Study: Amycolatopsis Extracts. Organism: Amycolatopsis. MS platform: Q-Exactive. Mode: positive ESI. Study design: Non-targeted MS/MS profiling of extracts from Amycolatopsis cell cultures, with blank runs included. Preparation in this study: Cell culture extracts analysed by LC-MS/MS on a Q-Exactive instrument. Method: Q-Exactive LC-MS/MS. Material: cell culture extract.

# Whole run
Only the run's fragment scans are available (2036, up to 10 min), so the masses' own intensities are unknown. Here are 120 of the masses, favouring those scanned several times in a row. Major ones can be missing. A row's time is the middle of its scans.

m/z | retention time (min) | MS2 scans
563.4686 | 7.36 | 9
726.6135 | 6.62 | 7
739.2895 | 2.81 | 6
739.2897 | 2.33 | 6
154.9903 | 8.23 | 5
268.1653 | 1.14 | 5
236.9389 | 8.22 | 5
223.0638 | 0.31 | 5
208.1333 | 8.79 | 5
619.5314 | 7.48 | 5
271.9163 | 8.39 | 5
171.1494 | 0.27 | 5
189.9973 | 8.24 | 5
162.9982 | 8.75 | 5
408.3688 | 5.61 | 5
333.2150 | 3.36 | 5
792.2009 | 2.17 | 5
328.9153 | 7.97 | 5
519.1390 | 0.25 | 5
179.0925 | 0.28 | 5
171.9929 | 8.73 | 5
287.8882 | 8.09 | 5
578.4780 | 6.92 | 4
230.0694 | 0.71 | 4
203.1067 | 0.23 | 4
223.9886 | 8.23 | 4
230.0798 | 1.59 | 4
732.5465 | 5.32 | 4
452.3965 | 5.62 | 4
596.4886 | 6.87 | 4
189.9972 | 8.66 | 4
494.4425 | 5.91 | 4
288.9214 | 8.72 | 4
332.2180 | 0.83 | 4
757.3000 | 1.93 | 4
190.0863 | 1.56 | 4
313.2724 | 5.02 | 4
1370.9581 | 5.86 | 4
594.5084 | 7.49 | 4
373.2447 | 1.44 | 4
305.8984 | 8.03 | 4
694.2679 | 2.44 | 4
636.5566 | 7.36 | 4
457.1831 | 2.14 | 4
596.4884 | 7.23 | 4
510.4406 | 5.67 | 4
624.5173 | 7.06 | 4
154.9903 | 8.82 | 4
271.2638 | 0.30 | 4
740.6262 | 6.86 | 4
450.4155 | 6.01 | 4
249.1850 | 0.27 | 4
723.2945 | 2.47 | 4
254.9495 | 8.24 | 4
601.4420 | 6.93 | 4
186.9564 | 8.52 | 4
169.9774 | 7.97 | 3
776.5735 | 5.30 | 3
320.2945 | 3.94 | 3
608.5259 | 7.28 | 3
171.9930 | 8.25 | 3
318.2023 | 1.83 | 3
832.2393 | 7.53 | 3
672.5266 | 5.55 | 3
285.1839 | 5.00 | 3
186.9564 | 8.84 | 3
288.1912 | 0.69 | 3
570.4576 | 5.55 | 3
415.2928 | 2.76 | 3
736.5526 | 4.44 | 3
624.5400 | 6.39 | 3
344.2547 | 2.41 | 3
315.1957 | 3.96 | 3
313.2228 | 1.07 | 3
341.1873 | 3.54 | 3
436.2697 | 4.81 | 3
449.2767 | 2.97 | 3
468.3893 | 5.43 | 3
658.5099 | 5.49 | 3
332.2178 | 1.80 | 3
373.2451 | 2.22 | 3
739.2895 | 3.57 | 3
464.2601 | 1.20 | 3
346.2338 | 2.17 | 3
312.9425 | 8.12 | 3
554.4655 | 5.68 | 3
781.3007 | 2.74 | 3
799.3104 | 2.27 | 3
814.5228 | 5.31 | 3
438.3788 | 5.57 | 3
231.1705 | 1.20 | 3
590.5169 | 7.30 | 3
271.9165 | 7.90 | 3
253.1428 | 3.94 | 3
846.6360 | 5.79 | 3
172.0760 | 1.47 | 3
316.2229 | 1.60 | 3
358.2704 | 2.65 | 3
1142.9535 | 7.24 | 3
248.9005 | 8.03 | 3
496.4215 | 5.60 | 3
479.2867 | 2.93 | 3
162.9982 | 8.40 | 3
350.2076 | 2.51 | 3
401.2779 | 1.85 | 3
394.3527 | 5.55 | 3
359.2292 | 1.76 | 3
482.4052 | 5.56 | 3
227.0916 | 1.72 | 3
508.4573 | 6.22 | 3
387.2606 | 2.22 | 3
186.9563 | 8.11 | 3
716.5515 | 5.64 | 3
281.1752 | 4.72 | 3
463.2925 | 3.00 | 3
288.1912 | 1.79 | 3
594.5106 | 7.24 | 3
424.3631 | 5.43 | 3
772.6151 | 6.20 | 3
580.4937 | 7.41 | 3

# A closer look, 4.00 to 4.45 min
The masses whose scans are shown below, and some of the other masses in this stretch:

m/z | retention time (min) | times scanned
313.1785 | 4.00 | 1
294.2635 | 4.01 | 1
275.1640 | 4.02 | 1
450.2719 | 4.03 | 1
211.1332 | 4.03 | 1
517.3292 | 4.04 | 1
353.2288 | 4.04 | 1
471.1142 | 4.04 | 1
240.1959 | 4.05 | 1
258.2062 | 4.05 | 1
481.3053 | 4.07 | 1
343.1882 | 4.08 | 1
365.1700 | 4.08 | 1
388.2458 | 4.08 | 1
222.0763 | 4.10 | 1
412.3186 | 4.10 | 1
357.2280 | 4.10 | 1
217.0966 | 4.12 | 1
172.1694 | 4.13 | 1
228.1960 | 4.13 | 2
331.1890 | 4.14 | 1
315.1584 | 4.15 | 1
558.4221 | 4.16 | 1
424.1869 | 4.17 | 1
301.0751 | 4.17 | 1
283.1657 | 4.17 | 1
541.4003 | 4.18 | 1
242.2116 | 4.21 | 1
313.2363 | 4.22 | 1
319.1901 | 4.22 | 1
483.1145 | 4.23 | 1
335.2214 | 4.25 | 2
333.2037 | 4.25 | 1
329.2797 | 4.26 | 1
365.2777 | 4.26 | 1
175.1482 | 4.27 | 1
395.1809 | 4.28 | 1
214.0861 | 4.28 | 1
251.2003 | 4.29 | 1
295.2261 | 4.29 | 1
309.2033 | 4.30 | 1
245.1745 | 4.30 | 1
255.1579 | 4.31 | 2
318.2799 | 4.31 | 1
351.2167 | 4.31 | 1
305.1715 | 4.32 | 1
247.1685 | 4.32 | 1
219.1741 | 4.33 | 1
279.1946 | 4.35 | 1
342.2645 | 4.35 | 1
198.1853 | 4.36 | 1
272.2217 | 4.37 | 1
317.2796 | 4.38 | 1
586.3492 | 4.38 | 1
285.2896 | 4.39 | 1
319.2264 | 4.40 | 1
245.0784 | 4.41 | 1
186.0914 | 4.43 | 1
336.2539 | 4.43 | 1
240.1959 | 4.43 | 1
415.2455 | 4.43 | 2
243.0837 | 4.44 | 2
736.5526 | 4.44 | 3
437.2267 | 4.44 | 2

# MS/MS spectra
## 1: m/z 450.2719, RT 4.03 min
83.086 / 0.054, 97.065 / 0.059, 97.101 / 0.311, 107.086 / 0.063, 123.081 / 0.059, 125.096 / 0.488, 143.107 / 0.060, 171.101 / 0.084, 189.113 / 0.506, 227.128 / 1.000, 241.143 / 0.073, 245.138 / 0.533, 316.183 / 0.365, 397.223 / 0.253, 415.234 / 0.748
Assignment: Ion formula probably C21H40NO9+.
Peak formulas, by exact mass: 83.086: C6H11+; 97.065: C6H9O+; 97.101: C7H13+; 107.086: C8H11+; 123.081: C8H11O+; 125.096: C8H13O+; 143.107: C8H15O2+; 171.101: C9H15O3+; 189.113: C9H17O4+; 227.128: C12H19O4+; 241.143: C13H21O4+; 245.138: C12H21O5+; 397.223: C21H33O7+ loss of 2 H2O + NH3; 415.234: C21H35O8+ loss of H2O + NH3

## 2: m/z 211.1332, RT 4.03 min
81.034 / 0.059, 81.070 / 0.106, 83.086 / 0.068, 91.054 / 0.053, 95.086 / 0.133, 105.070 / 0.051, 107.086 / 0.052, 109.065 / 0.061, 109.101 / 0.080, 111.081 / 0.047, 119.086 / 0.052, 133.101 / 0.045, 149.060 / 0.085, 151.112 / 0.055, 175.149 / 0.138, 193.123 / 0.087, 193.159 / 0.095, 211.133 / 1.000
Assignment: The ion is C12H19O3+.
Peak formulas, by exact mass: 81.034: C5H5O+ loss of C7H14O2; 81.070: C6H9+ loss of C6H10O3; 83.086: C6H11+ loss of C6H8O3; 91.054: C7H7+ loss of C5H12O3; 95.086: C7H11+ loss of C5H8O3; 105.070: C8H9+ loss of C4H10O3; 107.086: C8H11+ loss of C4H8O3; 109.065: C7H9O+ loss of C5H10O2; 109.101: C8H13+ loss of C4H6O3; 111.081: C7H11O+ loss of C5H8O2; 119.086: C9H11+ loss of C3H8O3; 133.101: C10H13+ loss of C2H6O3; 149.060: C9H9O2+; 151.112: C10H15O+ loss of C2H4O2; 193.123: C12H17O2+ loss of H2O; 211.133: C12H19O3+ (precursor)

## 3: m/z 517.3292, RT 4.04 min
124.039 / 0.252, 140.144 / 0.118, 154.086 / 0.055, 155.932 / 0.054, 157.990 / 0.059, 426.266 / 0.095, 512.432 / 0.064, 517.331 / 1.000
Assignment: Precursor loses C3H9NO2 to 426.266. Small ions: 140.144 C9H18N+, 124.039 C6H6NO2+. Tentative formulas, best first: C26H49N2O6S+, score 0.19. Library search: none.

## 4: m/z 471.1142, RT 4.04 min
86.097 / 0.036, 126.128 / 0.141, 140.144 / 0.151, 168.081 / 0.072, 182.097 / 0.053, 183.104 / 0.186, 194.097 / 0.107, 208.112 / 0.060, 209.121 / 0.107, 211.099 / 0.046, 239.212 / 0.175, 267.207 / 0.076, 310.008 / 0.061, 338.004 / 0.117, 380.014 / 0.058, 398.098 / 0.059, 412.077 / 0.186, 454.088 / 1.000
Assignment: Precursor loses NH3 to 454.088. Small ions: 140.144 C9H18N+, 126.128 C8H16N+. No formula scored well. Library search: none.

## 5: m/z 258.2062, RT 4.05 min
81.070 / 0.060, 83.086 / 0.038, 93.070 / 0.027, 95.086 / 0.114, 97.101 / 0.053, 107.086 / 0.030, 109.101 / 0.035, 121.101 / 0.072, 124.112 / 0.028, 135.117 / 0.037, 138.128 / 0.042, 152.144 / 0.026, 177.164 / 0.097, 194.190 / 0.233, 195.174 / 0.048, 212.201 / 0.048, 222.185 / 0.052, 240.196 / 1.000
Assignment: Likely formula C14H27NO3 ([M+H]+, ion C14H28NO3+).
Candidates for C14H27NO3 [M+H]+, with the chance of each: 0.12 14-amino-14-oxotetradecanoic acid, NC(=O)CCCCCCCCCCCCC(=O)O (in silico); 0.06 14-amino-7-oxotetradecanoic acid, NCCCCCCCC(=O)CCCCCC(=O)O; 0.82 other
Peak formulas, by exact mass: 81.070: C6H9+ loss of C8H19NO3; 95.086: C7H11+ loss of C7H17NO3; 97.101: C7H13+ loss of C7H15NO3; 121.101: C9H13+; 138.128: C9H16N+ loss of C5H12O3; 177.164: C13H21+; 194.190: C13H24N+ loss of CH2O2 + H2O; 195.174: C13H23O+ loss of CH5NO2; 212.201: C13H26NO+ loss of CH2O2; 222.185: C14H24NO+ loss of 2 H2O; 240.196: C14H26NO2+ loss of H2O

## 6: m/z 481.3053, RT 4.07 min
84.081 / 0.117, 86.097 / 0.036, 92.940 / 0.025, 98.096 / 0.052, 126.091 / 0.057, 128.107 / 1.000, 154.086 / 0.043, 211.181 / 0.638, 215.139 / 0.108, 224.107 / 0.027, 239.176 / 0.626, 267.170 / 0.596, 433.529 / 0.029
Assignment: Small ions: 128.107 C7H14NO+, 98.096 C6H12N+, 84.081 C5H10N+. Tentative formulas, best first: C29H41N2O4+, score 0.33. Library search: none.

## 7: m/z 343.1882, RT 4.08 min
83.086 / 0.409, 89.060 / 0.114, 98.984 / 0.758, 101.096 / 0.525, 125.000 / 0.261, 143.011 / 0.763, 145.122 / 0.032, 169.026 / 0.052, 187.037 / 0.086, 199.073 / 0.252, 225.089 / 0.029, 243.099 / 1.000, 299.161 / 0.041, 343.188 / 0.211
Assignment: Likely formula C14H31O7P ([M+H]+, ion C14H32O7P+). Likely class: Organic phosphoric acids and derivatives.
Candidates for C14H31O7P [M+H]+, with the chance of each: 0.59 bis(2-butoxyethyl) 2-hydroxyethyl phosphate, CCCCOCCOP(=O)(OCCO)OCCOCCCC; 0.05 CCCCOCCOCCOP(=O)(O)OCCOCCCC (in silico); 0.36 other
Peak formulas, by exact mass: 83.086: C6H11+; 89.060: C4H9O2+; 98.984: H4O4P+; 101.096: C6H13O+; 125.000: C2H6O4P+; 143.011: C2H8O5P+; 169.026: C4H10O5P+ loss of C10H22O2; 187.037: C4H12O6P+ loss of C10H20O; 199.073: C6H16O5P+ loss of C8H16O2; 243.099: C8H20O6P+ loss of C6H12O; 299.161: C12H28O6P+ loss of C2H4O; 343.188: C14H32O7P+ (precursor)

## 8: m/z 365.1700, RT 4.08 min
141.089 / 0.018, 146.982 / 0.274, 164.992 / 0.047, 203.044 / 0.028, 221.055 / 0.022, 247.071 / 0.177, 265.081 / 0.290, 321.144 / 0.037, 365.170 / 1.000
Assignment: Elutes with scan 7, and together they fit one molecule, C14H31O7P, as [M+H]+ there and [M+Na]+ here. [M+Na]+ of C14H31O7P, probably bis(2-butoxyethyl) 2-hydroxyethyl phosphate, CCCCOCCOP(=O)(OCCO)OCCOCCCC. Likely class: Organic phosphoric acids and derivatives.
Candidates for C14H31O7P [M+Na]+, with the chance of each: 0.74 bis(2-butoxyethyl) 2-hydroxyethyl phosphate, CCCCOCCOP(=O)(OCCO)OCCOCCCC; 0.26 other
Peak formulas, by exact mass: 141.089: C6H14NaO2+; 146.982: C2H5NaO4P+; 164.992: C2H7NaO5P+; 203.044: C6H13NaO4P+ loss of C8H18O3; 221.055: C6H15NaO5P+ loss of C8H16O2; 247.071: C8H17NaO5P+ loss of C6H14O2; 265.081: C8H19NaO6P+ loss of C6H12O; 321.144: C12H27NaO6P+ loss of C2H4O; 365.170: C14H31NaO7P+ (precursor)

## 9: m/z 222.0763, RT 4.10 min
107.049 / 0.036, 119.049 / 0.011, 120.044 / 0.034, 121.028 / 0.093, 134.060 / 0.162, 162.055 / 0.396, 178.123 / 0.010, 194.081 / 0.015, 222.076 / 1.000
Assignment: Likely formula C11H11NO4 ([M+H]+, ion C11H12NO4+).
Candidates for C11H11NO4 [M+H]+, with the chance of each: 0.21 methyl-2-(2'-hydroxyphenyl)-2-oxazoline-, COC(=O)C1COC(c2ccccc2O)=N1; 0.11 COC(=O)C1COC(c2ccc(O)cc2)=N1; 0.68 other
Peak formulas, by exact mass: 107.049: C7H7O+ loss of C4H5NO3; 120.044: C7H6NO+ loss of C4H6O3; 121.028: C7H5O2+ loss of C4H7NO2; 134.060: C8H8NO+ loss of C3H4O3; 162.055: C9H8NO2+ loss of C2H4O2; 222.076: C11H12NO4+ (precursor)

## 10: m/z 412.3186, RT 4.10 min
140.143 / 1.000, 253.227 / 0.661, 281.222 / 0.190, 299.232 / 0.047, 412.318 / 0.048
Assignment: The ion is C22H42N3O4+.
Peak formulas, by exact mass: 140.143: C9H18N+; 253.227: C15H29N2O+ loss of C7H13NO3; 281.222: C16H29N2O2+ loss of C6H13NO2; 299.232: C16H31N2O3+ loss of C6H11NO; 412.318: C22H42N3O4+ (precursor)

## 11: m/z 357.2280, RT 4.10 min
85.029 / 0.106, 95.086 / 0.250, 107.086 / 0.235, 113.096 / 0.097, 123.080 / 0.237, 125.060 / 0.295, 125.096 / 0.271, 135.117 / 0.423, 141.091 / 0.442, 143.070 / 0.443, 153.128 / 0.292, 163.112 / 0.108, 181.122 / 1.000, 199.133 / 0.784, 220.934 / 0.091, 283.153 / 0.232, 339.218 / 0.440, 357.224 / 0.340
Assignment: Likely formula C19H32O6 ([M+H]+, ion C19H33O6+).
Peak formulas, by exact mass: 85.029: C4H5O2+; 95.086: C7H11+; 107.086: C8H11+; 113.096: C7H13O+; 123.080: C8H11O+; 125.060: C7H9O2+; 125.096: C8H13O+; 135.117: C10H15+; 141.091: C8H13O2+; 143.070: C7H11O3+; 153.128: C10H17O+; 163.112: C11H15O+ loss of C8H18O5; 181.122: C11H17O2+ loss of C8H16O4; 199.133: C11H19O3+ loss of C8H14O3; 283.153: C15H23O5+ loss of C4H10O; 339.218: C19H31O5+ loss of H2O; 357.224: C19H33O6+ (precursor)

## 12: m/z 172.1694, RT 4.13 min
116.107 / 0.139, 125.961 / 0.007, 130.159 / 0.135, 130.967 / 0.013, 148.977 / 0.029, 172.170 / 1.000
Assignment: Likely formula C10H21NO ([M+H]+, ion C10H22NO+).
Candidates for C10H21NO [M+H]+, with the chance of each: 0.17 N,N-Dibutylacetamide, CCCCN(CCCC)C(C)=O; 0.83 other
Peak formulas, by exact mass: 116.107: C6H14NO+ loss of C4H8; 130.159: C8H20N+ loss of C2H2O; 172.170: C10H22NO+ (precursor)

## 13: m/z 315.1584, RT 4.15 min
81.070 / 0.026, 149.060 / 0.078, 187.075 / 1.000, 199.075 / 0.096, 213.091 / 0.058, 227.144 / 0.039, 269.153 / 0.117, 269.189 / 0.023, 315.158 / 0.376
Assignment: Likely formula C19H22O4 ([M+H]+, ion C19H23O4+). Likely class: Prenol lipids.
Candidates for C19H22O4 [M+H]+, with the chance of each: 0.32 CC(=O)c1ccc2c(c1)C(=O)CC1C(C)(C(=O)O)CCCC21C; 0.68 other
Peak formulas, by exact mass: 149.060: C9H9O2+ loss of C10H14O2; 187.075: C12H11O2+ loss of C7H12O2; 199.075: C13H11O2+ loss of C6H12O2; 213.091: C14H13O2+ loss of C5H10O2; 269.153: C18H21O2+ loss of CH2O2; 315.158: C19H23O4+ (precursor)

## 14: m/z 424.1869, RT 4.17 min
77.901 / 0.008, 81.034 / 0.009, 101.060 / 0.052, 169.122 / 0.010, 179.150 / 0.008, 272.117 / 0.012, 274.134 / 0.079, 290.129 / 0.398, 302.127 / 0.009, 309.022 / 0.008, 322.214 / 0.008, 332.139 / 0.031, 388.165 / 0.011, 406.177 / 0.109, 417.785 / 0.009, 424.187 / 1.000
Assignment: Ion formula probably C23H26N3O5+.
Peak formulas, by exact mass: 101.060: C5H9O2+; 274.134: C18H16N3+ loss of C5H10O5; 290.129: C18H16N3O+ loss of C5H10O4; 332.139: C20H18N3O2+ loss of C3H8O3; 406.177: C23H24N3O4+ loss of H2O; 424.187: C23H26N3O5+ (precursor)

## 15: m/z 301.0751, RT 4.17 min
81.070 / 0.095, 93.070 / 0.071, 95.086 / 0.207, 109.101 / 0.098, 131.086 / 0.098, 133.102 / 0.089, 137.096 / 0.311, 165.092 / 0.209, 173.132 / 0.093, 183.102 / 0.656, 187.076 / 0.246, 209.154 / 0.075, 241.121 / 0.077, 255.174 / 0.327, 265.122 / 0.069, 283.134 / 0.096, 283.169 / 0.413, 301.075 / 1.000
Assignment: The ion is C18H15NaOP+. Another ion of the same compound would help confirm this.

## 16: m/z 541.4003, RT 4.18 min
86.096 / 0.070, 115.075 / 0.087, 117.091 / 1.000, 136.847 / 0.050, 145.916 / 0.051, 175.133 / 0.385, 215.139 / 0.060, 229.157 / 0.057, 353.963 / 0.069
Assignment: Small ions: 117.091 C6H13O2+, 86.096 C5H12N+. Tentative formulas, best first: C33H53N2O4+, score 0.47. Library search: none.

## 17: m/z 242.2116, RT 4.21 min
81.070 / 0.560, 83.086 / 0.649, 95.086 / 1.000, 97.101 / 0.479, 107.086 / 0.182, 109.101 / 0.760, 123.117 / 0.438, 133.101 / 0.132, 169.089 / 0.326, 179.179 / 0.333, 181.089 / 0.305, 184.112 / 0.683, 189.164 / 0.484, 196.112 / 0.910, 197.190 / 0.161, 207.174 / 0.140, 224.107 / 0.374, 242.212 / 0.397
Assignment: The ion is C14H28NO2+.
Peak formulas, by exact mass: 81.070: C6H9+ loss of C8H19NO2; 83.086: C6H11+ loss of C8H17NO2; 95.086: C7H11+ loss of C7H17NO2; 97.101: C7H13+ loss of C7H15NO2; 107.086: C8H11+; 109.101: C8H13+ loss of C6H15NO2; 123.117: C9H15+ loss of C5H13NO2; 133.101: C10H13+; 179.179: C13H23+ loss of CH5NO2; 189.164: C14H21+ loss of 2 H2O + NH3; 197.190: C13H25O+ loss of CH3NO; 207.174: C14H23O+ loss of H2O + NH3; 242.212: C14H28NO2+ (precursor)

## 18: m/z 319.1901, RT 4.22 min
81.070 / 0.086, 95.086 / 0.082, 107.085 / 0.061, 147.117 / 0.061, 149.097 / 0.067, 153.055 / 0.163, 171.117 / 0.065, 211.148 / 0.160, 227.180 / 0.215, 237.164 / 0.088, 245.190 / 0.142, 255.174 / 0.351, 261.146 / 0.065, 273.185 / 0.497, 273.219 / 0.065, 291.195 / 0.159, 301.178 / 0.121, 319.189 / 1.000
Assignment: The ion is C19H27O4+.
Peak formulas, by exact mass: 81.070: C6H9+; 95.086: C7H11+; 107.085: C8H11+; 147.117: C11H15+ loss of C8H12O4; 149.097: C10H13O+ loss of C9H14O3; 153.055: C8H9O3+ loss of C11H18O; 171.117: C13H15+ loss of C6H12O4; 211.148: C16H19+ loss of C3H8O4; 227.180: C17H23+ loss of C2H4O4; 237.164: C18H21+; 245.190: C17H25O+ loss of C2H2O3; 255.174: C18H23O+ loss of CH2O2 + H2O; 273.185: C18H25O2+ loss of CH2O2; 291.195: C18H27O3+ loss of CO; 319.189: C19H27O4+ (precursor)

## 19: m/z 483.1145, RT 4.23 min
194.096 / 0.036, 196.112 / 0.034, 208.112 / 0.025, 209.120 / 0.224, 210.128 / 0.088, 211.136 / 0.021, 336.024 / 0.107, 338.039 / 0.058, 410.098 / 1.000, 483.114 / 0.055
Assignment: Tentative formulas, best first: C25H24ClN2O4S+, score 0.09. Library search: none.

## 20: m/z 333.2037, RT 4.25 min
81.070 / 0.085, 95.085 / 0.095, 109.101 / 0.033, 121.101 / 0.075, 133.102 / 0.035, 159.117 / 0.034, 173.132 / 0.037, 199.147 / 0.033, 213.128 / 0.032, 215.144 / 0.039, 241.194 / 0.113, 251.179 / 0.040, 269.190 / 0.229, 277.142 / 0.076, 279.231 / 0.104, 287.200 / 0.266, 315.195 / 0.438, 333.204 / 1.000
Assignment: Precursor loses C4H8 to 277.142. Small ions: 173.132 C13H17+, 133.102 C10H13+, 121.101 C9H13+, 109.101 C8H13+, 95.085 C7H11+, 81.070 C6H9+. No formula scored well. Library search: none.

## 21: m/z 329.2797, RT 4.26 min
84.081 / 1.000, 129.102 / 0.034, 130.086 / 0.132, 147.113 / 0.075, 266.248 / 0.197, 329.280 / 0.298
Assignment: [M+H]+ of Lauroyl Lysine (C18H36N2O3); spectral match. CCCCCCCCCCCC(=O)NCCCCC(N)C(=O)O Branching and double-bond position are not determined by this spectrum.
Peak formulas, by exact mass: 84.081: C5H10N+; 129.102: C6H13N2O+; 130.086: C6H12NO2+ loss of C12H25NO; 147.113: C6H15N2O2+ loss of C12H22O; 266.248: C17H32NO+ loss of CH5NO2; 329.280: C18H37N2O3+ (precursor)

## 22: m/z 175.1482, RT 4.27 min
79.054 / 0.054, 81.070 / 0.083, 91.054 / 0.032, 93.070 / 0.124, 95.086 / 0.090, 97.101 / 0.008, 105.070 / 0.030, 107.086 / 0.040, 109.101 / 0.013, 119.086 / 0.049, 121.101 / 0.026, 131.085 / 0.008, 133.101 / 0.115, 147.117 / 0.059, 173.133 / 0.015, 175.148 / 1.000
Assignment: The ion is C13H19+.
Peak formulas, by exact mass: 79.054: C6H7+ loss of C7H12; 81.070: C6H9+ loss of C7H10; 91.054: C7H7+ loss of C6H12; 93.070: C7H9+ loss of C6H10; 95.086: C7H11+ loss of C6H8; 97.101: C7H13+ loss of C6H6; 105.070: C8H9+ loss of C5H10; 107.086: C8H11+ loss of C5H8; 109.101: C8H13+ loss of C5H6; 119.086: C9H11+ loss of C4H8; 121.101: C9H13+ loss of C4H6; 131.085: C10H11+ loss of C3H8; 133.101: C10H13+ loss of C3H6; 147.117: C11H15+ loss of C2H4; 175.148: C13H19+ (precursor)

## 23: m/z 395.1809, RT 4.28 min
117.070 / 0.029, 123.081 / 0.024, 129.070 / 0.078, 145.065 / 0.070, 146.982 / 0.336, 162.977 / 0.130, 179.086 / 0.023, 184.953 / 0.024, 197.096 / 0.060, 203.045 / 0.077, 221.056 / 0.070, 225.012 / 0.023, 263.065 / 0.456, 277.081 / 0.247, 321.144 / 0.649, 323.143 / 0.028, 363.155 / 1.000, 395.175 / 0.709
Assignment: Precursor loses CH4O to 363.155. Small ions: 129.070 C10H9+. Tentative formulas, best first: C15H33NaO8P+, score 0.09. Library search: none.

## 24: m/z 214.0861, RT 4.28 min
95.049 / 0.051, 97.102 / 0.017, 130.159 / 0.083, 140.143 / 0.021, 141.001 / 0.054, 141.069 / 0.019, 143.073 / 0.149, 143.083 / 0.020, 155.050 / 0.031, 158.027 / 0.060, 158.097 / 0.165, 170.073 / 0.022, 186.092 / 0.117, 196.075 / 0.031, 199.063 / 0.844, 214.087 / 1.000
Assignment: The ion is C13H12NO2+.
Peak formulas, by exact mass: 95.049: C6H7O+ loss of C7H5NO; 143.073: C10H9N+•; 158.097: C11H12N+ loss of C2O2; 186.092: C12H12NO+ loss of CO; 199.063: C12H9NO2+•; 214.087: C13H12NO2+ (precursor)

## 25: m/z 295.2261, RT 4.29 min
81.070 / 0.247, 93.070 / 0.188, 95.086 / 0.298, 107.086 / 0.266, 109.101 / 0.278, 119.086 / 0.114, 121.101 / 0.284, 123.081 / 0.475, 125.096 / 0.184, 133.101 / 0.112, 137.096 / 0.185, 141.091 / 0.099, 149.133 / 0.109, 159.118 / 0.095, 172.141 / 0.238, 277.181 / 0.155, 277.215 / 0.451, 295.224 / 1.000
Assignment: Likely formula C18H30O3 ([M+H]+, ion C18H31O3+).
Peak formulas, by exact mass: 81.070: C6H9+; 93.070: C7H9+; 95.086: C7H11+; 107.086: C8H11+ loss of C10H20O3; 109.101: C8H13+ loss of C10H18O3; 119.086: C9H11+ loss of C9H20O3; 121.101: C9H13+ loss of C9H18O3; 123.081: C8H11O+ loss of C10H20O2; 125.096: C8H13O+ loss of C10H18O2; 133.101: C10H13+ loss of C8H18O3; 137.096: C9H13O+ loss of C9H18O2; 141.091: C8H13O2+ loss of C10H18O; 149.133: C11H17+ loss of C7H14O3; 159.118: C12H15+; 277.215: C18H29O2+ loss of H2O; 295.224: C18H31O3+ (precursor)

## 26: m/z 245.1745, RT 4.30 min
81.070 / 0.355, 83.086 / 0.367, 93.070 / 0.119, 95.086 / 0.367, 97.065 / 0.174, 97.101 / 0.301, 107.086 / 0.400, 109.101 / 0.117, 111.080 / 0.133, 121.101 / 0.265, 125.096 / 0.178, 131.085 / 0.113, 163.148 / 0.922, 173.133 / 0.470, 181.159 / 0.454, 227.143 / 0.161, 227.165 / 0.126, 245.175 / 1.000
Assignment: [M+H]+ of C13H24O4. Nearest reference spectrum Brassylic acid, O=C(O)CCCCCCCCCCCC(=O)O; the fit is partial, so an isomer is as likely. Branching and double-bond position are not determined by this spectrum.
Peak formulas, by exact mass: 81.070: C6H9+ loss of C7H16O4; 83.086: C6H11+ loss of C7H14O4; 93.070: C7H9+; 95.086: C7H11+ loss of C6H14O4; 97.065: C6H9O+ loss of C7H16O3; 97.101: C7H13+ loss of C6H12O4; 107.086: C8H11+; 109.101: C8H13+ loss of C5H12O4; 111.080: C7H11O+ loss of C6H14O3; 121.101: C9H13+; 125.096: C8H13O+ loss of C5H12O3; 131.085: C10H11+; 163.148: C12H19+; 173.133: C13H17+; 181.159: C12H21O+ loss of CH2O2 + H2O; 227.165: C13H23O3+ loss of H2O; 245.175: C13H25O4+ (precursor)

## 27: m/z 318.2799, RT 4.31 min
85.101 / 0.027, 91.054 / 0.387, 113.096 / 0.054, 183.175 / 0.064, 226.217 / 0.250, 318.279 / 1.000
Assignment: The ion is C21H36NO+.
Peak formulas, by exact mass: 85.101: C6H13+; 91.054: C7H7+; 113.096: C7H13O+; 183.175: C12H23O+ loss of C9H13N; 226.217: C14H28NO+ loss of C7H8; 318.279: C21H36NO+ (precursor)

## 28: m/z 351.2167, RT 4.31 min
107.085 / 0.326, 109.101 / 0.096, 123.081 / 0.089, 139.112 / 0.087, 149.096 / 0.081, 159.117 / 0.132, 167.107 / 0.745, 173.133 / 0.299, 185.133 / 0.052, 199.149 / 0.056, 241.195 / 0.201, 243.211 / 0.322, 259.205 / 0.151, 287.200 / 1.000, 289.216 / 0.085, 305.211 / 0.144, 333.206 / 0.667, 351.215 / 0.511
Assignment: The ion is C20H31O5+.
Peak formulas, by exact mass: 107.085: C8H11+; 109.101: C8H13+; 123.081: C8H11O+; 139.112: C9H15O+; 149.096: C10H13O+; 159.117: C12H15+ loss of C8H16O5; 167.107: C10H15O2+ loss of C10H16O3; 173.133: C13H17+ loss of C7H14O5; 185.133: C14H17+ loss of C6H14O5; 199.149: C15H19+ loss of C5H12O5; 241.195: C18H25+ loss of C2H6O5; 243.211: C18H27+ loss of C2H4O5; 259.205: C18H27O+ loss of C2H4O4; 287.200: C19H27O2+ loss of CH2O2 + H2O; 289.216: C19H29O2+ loss of CH2O3; 305.211: C19H29O3+ loss of CH2O2; 333.206: C20H29O4+ loss of H2O; 351.215: C20H31O5+ (precursor)

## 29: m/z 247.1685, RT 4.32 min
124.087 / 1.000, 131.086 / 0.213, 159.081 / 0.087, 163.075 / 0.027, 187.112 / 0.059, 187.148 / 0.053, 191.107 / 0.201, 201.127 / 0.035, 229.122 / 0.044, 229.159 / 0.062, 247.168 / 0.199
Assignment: The ion at 124.087 would be the monomer if this is a proton-bound dimer. Precursor loses C4H8 to 191.107. Small ions: 131.086 C10H11+, 124.087 C6H10N3+. Tentative formulas, best first: C11H24ClN4+, score 0.09. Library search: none.

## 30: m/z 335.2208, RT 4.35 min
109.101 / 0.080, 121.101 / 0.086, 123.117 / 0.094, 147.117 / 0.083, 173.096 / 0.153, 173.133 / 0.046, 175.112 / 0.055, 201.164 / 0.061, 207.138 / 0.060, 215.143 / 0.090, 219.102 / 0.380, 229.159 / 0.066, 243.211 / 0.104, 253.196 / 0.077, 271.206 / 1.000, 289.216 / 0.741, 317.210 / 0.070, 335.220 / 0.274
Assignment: Likely formula C20H30O4 ([M+H]+, ion C20H31O4+).
Peak formulas, by exact mass: 109.101: C8H13+; 121.101: C9H13+; 123.117: C9H15+; 147.117: C11H15+ loss of C9H16O4; 173.096: C12H13O+ loss of C8H18O3; 173.133: C13H17+ loss of C7H14O4; 175.112: C12H15O+ loss of C8H16O3; 201.164: C15H21+ loss of C5H10O4; 207.138: C13H19O2+ loss of C7H12O2; 215.143: C15H19O+ loss of C5H12O3; 219.102: C13H15O3+ loss of C7H16O; 229.159: C16H21O+ loss of C4H10O3; 243.211: C18H27+ loss of C2H4O4; 253.196: C19H25+; 271.206: C19H27O+ loss of CH2O2 + H2O; 289.216: C19H29O2+ loss of CH2O2; 335.220: C20H31O4+ (precursor)

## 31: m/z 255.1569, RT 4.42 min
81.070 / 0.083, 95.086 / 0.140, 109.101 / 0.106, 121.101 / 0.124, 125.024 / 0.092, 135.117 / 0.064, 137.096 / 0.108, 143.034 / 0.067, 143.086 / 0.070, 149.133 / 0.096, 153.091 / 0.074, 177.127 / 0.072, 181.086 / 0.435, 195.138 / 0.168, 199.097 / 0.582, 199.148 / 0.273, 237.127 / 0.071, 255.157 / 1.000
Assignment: No formula scored well. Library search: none.

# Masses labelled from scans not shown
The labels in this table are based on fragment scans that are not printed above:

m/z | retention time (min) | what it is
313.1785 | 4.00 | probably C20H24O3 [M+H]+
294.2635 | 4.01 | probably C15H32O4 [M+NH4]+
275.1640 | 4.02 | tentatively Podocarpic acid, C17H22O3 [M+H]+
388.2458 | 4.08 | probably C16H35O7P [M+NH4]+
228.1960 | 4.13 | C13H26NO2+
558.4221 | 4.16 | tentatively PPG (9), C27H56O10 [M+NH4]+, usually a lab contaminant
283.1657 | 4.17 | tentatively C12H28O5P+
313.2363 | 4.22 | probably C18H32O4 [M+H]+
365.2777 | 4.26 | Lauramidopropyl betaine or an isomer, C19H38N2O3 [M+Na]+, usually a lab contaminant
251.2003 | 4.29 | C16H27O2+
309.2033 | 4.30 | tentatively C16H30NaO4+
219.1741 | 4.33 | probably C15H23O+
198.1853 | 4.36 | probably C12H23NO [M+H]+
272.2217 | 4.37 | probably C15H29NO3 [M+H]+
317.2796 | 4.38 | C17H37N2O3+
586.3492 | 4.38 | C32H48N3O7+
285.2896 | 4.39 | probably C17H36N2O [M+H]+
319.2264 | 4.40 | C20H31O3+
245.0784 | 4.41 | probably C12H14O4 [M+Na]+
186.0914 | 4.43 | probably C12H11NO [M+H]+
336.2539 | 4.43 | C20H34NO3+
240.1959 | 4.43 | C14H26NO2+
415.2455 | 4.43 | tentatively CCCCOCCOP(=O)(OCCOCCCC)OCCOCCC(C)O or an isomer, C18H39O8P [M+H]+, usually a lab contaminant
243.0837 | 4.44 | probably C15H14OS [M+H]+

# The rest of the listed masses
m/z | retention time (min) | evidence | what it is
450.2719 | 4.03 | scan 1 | tentatively C21H40NO9+
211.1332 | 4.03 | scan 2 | C12H19O3+
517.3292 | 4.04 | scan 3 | no label
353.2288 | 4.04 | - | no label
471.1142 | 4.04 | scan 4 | no label
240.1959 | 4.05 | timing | probably [M+H-H2O]+ of the molecule that gives 258.2062 (C14H27NO3)
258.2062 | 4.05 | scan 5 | probably C14H27NO3 [M+H]+
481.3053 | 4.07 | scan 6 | no label
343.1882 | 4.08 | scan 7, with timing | probably [M+H]+ of the molecule that gives 365.1700 (likely bis(2-butoxyethyl) 2-hydroxyethyl phosphate), usually a lab contaminant
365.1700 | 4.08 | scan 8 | likely bis(2-butoxyethyl) 2-hydroxyethyl phosphate, C14H31O7P [M+Na]+, usually a lab contaminant
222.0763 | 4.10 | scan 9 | probably C11H11NO4 [M+H]+
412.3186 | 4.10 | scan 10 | C22H42N3O4+
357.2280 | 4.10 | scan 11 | probably C19H32O6 [M+H]+
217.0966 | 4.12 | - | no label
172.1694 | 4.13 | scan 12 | probably C10H21NO [M+H]+
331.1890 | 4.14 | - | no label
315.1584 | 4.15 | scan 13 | probably C19H22O4 [M+H]+
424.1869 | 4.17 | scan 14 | tentatively C23H26N3O5+
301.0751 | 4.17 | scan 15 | probably C18H15NaOP+
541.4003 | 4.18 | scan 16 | no label
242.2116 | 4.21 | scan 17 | C14H28NO2+
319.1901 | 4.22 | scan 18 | C19H27O4+
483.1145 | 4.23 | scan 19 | no label
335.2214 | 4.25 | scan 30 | probably C20H30O4 [M+H]+
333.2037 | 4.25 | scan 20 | no label
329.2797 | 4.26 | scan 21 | putatively Lauroyl Lysine or an isomer, C18H36N2O3 [M+H]+
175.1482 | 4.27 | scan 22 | C13H19+
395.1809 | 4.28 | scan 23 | no label
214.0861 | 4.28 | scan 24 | C13H12NO2+
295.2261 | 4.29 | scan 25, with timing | probably [M+H-H2O]+ of the molecule that gives 313.2363 (C18H32O4)
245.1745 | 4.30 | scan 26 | tentatively Brassylic acid or an isomer, C13H24O4 [M+H]+, usually a lab contaminant
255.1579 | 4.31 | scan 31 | no label
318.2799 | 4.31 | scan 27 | C21H36NO+
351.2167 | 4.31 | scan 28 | C20H31O5+
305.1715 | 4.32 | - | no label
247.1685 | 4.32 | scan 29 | no label
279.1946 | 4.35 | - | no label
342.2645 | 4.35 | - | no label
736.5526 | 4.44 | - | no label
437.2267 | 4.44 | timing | probably [M+Na]+ of the molecule that gives 415.2455 (tentatively CCCCOCCOP(=O)(OCCOCCCC)OCCOCCC(C)O or an isomer), usually a lab contaminant

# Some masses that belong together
- At 4.05 min, 2 masses probably come from one molecule, C14H27NO3: 258.2062 [M+H]+ and 240.1959 [M+H-H2O]+.
- At 4.08 min, 2 masses probably come from one molecule, likely bis(2-butoxyethyl) 2-hydroxyethyl phosphate (C14H31O7P), usually a lab contaminant: 365.1700 [M+Na]+ and 343.1882 [M+H]+.
- At 4.22 min, 2 masses probably come from one molecule, C18H32O4: 313.2363 [M+H]+ and 295.2261 [M+H-H2O]+.
- At 4.43 min, 2 masses probably come from one molecule, tentatively CCCCOCCOP(=O)(OCCOCCCC)OCCOCCC(C)O or an isomer (C18H39O8P), usually a lab contaminant: 415.2455 [M+H]+ and 437.2267 [M+Na]+.